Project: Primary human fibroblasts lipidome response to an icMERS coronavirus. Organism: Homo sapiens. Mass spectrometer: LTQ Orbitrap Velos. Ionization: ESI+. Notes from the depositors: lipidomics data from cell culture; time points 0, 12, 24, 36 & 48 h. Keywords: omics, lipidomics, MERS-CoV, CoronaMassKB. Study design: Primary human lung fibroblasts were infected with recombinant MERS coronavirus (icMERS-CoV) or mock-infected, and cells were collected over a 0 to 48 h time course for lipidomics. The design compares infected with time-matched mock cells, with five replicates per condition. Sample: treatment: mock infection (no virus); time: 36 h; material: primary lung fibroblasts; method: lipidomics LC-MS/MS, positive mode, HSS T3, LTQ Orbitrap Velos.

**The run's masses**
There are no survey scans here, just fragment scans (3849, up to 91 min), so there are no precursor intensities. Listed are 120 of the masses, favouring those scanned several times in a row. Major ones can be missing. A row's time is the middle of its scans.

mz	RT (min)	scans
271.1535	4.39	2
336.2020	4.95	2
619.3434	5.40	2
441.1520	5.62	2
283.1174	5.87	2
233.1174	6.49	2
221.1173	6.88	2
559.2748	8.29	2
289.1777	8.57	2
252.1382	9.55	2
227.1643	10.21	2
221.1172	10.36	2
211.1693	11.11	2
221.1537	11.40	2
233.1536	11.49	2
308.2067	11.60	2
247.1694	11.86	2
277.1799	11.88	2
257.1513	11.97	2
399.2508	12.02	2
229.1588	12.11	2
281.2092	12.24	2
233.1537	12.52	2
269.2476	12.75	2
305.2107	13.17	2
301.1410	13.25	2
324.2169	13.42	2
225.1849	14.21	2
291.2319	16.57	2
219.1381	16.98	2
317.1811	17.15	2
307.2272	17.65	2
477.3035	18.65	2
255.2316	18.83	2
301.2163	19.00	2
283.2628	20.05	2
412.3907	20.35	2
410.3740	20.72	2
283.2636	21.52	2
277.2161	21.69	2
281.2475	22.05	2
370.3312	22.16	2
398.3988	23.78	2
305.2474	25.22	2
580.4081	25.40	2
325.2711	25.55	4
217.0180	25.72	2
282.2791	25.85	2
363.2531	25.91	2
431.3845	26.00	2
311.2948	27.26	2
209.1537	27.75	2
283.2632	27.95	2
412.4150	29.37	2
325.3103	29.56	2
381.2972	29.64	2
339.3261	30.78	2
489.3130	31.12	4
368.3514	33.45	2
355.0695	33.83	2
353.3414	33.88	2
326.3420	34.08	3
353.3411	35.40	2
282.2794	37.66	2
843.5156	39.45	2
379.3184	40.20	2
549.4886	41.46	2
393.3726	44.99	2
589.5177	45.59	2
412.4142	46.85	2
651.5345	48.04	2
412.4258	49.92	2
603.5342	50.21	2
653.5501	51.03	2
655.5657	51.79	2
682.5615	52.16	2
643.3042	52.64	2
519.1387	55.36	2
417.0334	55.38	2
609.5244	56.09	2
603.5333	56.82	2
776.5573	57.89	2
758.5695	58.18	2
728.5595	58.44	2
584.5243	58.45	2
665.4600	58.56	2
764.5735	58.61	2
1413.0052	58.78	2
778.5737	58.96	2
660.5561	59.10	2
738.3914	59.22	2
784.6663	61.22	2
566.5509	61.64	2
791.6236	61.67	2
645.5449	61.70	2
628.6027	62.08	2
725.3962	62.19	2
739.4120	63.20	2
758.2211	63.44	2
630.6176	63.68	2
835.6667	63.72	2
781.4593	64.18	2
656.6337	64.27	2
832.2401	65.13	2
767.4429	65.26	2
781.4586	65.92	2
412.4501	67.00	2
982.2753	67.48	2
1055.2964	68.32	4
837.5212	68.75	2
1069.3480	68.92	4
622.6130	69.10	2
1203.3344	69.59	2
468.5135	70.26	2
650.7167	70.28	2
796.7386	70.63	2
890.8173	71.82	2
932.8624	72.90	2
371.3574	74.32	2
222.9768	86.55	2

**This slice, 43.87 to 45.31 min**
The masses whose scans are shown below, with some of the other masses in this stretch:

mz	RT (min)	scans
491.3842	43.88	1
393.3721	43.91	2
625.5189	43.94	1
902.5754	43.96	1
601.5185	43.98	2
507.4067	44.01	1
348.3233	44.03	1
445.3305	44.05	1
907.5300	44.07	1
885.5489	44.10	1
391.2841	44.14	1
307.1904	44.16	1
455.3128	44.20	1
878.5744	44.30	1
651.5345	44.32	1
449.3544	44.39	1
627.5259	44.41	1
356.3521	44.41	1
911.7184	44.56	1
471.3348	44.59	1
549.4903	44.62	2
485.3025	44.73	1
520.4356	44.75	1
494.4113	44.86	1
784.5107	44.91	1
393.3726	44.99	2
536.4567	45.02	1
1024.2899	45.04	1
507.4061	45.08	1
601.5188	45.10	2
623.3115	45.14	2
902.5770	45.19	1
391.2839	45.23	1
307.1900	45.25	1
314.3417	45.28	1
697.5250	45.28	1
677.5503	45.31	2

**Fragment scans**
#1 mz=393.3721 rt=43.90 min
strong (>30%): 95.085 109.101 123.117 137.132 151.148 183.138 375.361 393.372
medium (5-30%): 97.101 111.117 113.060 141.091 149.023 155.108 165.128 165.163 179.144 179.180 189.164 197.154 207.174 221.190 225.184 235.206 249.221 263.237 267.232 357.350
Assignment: Tentative composition C26H49O2+. Confidence 0.82.
Peaks:
  393.372 = C26H49O2+ (precursor)
  375.361 = C26H47O+ (H2O lost)
  267.232 = C17H31O2+ (C9H18 lost)
  263.237 = C18H31O+ (C8H18O lost)
  249.221 = C17H29O+ (C9H20O lost)
  235.206 = C16H27O+ (C10H22O lost)
  225.184 = C14H25O2+ (C12H24 lost)
  221.190 = C15H25O+ (C11H24O lost)
  207.174 = C14H23O+ (C12H26O lost)
  197.154 = C12H21O2+ (C14H28 lost)
  189.164 = C14H21+
  183.138 = C11H19O2+
  179.180 = C13H23+
  165.163 = C12H21+
  165.128 = C11H17O+
  151.148 = C11H19+
  141.091 = C8H13O2+
  137.132 = C10H17+
  123.117 = C9H15+
  113.060 = C6H9O2+
  111.117 = C8H15+
  109.101 = C8H13+
  97.101 = C7H13+
  95.085 = C7H11+

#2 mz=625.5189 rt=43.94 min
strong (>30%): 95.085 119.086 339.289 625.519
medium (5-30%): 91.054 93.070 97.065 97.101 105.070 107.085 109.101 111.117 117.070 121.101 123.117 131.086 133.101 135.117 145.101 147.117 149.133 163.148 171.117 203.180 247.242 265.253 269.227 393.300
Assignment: Likely formula C41H70O5 ([M+H-H2O]+, ion C41H69O4+). Confidence 0.98. Likely class: Glycerolipids.
Peaks:
  625.519 = C41H69O4+ (precursor)
  393.300 = C24H41O4+
  339.289 = C21H39O3+
  269.227 = C20H29+
  265.253 = C18H33O+
  247.242 = C18H31+
  203.180 = C15H23+
  171.117 = C13H15+
  163.148 = C12H19+
  149.133 = C11H17+
  147.117 = C11H15+
  145.101 = C11H13+
  135.117 = C10H15+
  133.101 = C10H13+
  131.086 = C10H11+
  123.117 = C9H15+
  121.101 = C9H13+
  119.086 = C9H11+
  117.070 = C9H9+
  111.117 = C8H15+
  109.101 = C8H13+
  107.085 = C8H11+
  105.070 = C8H9+
  97.101 = C7H13+
  97.065 = C6H9O+
  95.085 = C7H11+
  93.070 = C7H9+
  91.054 = C7H7+

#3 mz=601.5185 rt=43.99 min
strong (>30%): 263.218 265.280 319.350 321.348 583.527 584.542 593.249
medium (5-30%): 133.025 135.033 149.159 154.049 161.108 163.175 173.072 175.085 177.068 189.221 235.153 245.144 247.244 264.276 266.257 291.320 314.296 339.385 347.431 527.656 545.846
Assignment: Tentative composition C39H69O4+. A better scan would help confirm this. Some main peaks are unassigned, so the spectrum may be mixed.

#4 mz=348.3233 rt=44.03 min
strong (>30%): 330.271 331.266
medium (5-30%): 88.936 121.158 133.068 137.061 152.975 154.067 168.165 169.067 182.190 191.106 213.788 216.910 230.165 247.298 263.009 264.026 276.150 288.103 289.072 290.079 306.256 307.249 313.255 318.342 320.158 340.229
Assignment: Tentative composition C21H43NNaO+. Another ion of the same compound would help confirm this. Some main peaks are unassigned, so the spectrum may be mixed.

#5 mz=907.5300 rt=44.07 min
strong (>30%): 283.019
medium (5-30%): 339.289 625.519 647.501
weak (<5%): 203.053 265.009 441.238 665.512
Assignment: Likely formula C47H81O13P ([M+Na]+, ion C47H81NaO13P+). Confidence 0.98. Likely class: Glycerophospholipids.
Peaks:
  339.289 = C21H39O3+
  283.019 = C6H13NaO9P+
  265.009 = C6H11NaO8P+

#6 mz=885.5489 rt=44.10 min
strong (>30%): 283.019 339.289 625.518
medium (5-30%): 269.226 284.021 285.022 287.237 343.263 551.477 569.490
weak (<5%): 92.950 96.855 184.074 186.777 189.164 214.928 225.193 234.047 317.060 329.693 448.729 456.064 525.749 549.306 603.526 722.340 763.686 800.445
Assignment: Comes out with scan 5, and together they fit one molecule, C47H81O13P, as [M+Na]+ there and [M+H]+ here. The ion is then C47H82O13P+.
Peaks:
  551.477 = C31H68O5P+
  343.263 = C23H35O2+
  339.289 = C21H39O3+
  287.237 = C20H31O+
  269.226 = C20H29+
  189.164 = C14H21+

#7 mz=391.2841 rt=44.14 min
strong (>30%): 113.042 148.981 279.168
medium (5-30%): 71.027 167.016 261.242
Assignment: Tentative composition C24H39O4+. A better scan would help confirm this. Some main peaks are unassigned, so the spectrum may be mixed.

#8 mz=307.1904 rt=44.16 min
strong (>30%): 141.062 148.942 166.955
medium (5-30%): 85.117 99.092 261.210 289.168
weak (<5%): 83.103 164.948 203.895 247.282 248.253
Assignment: Ion formula C18H27O4+; adduct and structure open. A better scan would help confirm this. Some main peaks are unassigned, so the spectrum may be mixed.

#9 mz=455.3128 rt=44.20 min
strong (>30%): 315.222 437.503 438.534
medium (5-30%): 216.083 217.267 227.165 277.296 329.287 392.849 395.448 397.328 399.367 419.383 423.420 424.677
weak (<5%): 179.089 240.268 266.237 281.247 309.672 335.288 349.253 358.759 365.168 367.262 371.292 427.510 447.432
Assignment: Tentative composition C27H44NaO4+. A better scan would help confirm this.

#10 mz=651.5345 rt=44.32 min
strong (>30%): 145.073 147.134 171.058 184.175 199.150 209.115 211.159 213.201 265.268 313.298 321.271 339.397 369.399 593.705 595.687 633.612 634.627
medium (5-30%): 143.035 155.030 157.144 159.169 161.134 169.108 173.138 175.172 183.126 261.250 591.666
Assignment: Ion formula C43H71O4+; adduct and structure open. A better scan would help confirm this. Some main peaks are unassigned, so the spectrum may be mixed.

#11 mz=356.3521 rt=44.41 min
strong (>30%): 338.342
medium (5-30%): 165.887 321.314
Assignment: Ion formula C22H46NO2+; adduct and structure open. Confidence 1.00.
Peaks:
  338.342 = C22H44NO+ (H2O lost)
  321.314 = C22H41O+ (H2O + NH3 lost)

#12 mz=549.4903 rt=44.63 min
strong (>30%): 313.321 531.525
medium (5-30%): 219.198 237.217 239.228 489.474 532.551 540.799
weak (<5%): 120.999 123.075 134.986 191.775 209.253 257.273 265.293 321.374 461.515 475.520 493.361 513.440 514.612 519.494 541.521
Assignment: Ion formula C35H65O4+; adduct and structure open. A better scan would help confirm this. Some main peaks are unassigned, so the spectrum may be mixed.

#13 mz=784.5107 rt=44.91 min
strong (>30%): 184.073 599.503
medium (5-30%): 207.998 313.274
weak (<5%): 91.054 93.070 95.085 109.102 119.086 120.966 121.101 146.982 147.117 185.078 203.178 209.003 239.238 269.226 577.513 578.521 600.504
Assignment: Likely formula C42H74NO10P ([M+H]+, ion C42H75NO10P+). Confidence 0.99. Likely class: Glycerophospholipids.
Peaks:
  599.503 = C39H67O4+ (C3H8NO6P lost)
  313.274 = C19H37O3+
  203.178 = C15H23+
  184.073 = C5H15NO4P+
  95.085 = C7H11+

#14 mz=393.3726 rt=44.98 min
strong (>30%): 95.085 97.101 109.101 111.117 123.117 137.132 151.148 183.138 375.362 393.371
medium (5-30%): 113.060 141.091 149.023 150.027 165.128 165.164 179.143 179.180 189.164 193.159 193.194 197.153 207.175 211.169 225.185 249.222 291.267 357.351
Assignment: Tentative composition C26H49O2+. Confidence 0.82.
Peaks:
  393.371 = C26H49O2+ (precursor)
  375.362 = C26H47O+ (H2O lost)
  357.351 = C26H45+ (2 H2O lost)
  291.267 = C20H35O+ (C6H14O lost)
  249.222 = C17H29O+ (C9H20O lost)
  225.185 = C14H25O2+ (C12H24 lost)
  211.169 = C13H23O2+ (C13H26 lost)
  207.175 = C14H23O+ (C12H26O lost)
  197.153 = C12H21O2+ (C14H28 lost)
  193.194 = C14H25+
  193.159 = C13H21O+
  189.164 = C14H21+
  183.138 = C11H19O2+
  179.180 = C13H23+
  179.143 = C12H19O+
  165.164 = C12H21+
  165.128 = C11H17O+
  151.148 = C11H19+
  141.091 = C8H13O2+
  137.132 = C10H17+
  123.117 = C9H15+
  113.060 = C6H9O2+
  111.117 = C8H15+
  109.101 = C8H13+
  97.101 = C7H13+
  95.085 = C7H11+

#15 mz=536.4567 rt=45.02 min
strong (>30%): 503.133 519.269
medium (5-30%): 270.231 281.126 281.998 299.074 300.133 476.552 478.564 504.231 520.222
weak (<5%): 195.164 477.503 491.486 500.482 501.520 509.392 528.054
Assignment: Reads as siloxane background ion. A better scan would help confirm this. Confidence 0.93.

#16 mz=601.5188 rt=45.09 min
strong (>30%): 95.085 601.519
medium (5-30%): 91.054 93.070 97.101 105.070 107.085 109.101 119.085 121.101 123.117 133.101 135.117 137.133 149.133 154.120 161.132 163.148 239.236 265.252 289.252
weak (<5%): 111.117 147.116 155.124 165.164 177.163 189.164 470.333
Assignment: Likely formula C39H70O5 ([M+H-H2O]+, ion C39H69O4+). Confidence 0.95. Likely class: Glycerolipids.
Peaks:
  601.519 = C39H69O4+ (precursor)
  289.252 = C20H33O+
  265.252 = C18H33O+
  239.236 = C16H31O+
  189.164 = C14H21+
  177.163 = C13H21+
  165.164 = C12H21+
  163.148 = C12H19+
  161.132 = C12H17+
  149.133 = C11H17+
  147.116 = C11H15+
  137.133 = C10H17+
  135.117 = C10H15+
  133.101 = C10H13+
  123.117 = C9H15+
  121.101 = C9H13+
  119.085 = C9H11+
  111.117 = C8H15+
  109.101 = C8H13+
  107.085 = C8H11+
  105.070 = C8H9+
  97.101 = C7H13+
  95.085 = C7H11+
  93.070 = C7H9+
  91.054 = C7H7+

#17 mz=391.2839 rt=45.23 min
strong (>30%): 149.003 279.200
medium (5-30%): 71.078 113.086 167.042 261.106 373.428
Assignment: Tentative composition C24H39O4+. A better scan would help confirm this. Some main peaks are unassigned, so the spectrum may be mixed.

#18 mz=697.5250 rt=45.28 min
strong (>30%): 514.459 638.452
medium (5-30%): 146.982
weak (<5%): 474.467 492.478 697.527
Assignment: Lipid SM 32:1;O2 (C37H75N2O6P, [M+Na]+); chains and positions are not fixed. Confidence 0.97.
Peaks:
  697.527 = C37H75N2NaO6P+ (precursor)
  638.452 = C34H66NNaO6P+ (C3H9N lost)
  146.982 = C2H5NaO4P+

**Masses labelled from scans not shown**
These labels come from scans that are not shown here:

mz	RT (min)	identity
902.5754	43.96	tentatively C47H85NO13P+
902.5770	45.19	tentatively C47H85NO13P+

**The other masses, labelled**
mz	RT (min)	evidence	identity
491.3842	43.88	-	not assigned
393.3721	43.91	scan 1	tentatively C26H49O2+
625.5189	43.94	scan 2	probably C41H70O5 [M+H-H2O]+
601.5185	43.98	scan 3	tentatively C39H69O4+ (the spectrum may be mixed)
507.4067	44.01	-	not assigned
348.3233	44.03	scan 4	tentatively C21H43NNaO+ (the spectrum may be mixed)
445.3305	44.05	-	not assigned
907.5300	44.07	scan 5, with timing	probably [M+Na]+ of the molecule that gives 885.5489 (C47H81O13P)
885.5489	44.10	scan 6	probably C47H81O13P [M+H]+
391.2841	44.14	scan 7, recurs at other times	tentatively C24H39O4+ (the spectrum may be mixed) (perhaps background, or a peak's tail)
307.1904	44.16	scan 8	probably C18H27O4+ (the spectrum may be mixed)
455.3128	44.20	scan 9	tentatively C27H44NaO4+
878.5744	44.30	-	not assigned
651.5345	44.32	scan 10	probably C43H71O4+ (the spectrum may be mixed)
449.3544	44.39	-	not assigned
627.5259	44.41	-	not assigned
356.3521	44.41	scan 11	C22H46NO2+
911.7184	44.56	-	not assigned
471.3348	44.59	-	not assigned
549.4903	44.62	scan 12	probably C35H65O4+ (the spectrum may be mixed)
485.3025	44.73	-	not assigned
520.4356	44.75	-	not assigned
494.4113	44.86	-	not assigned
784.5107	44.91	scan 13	probably C42H74NO10P [M+H]+
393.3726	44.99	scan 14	tentatively C26H49O2+
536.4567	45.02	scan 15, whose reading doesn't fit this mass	not assigned
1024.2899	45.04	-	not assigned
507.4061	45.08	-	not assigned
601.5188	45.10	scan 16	probably C39H70O5 [M+H-H2O]+
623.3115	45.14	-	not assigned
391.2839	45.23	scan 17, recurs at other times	tentatively C24H39O4+ (the spectrum may be mixed) (perhaps background, or a peak's tail)
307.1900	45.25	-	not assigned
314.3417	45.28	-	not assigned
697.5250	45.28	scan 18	SM 32:1;O2, C37H75N2O6P [M+Na]+
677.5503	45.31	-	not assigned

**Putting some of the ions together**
- At 44.10 min, 2 masses probably come from one molecule, C47H81O13P: 885.5489 [M+H]+ and 907.5300 [M+Na]+.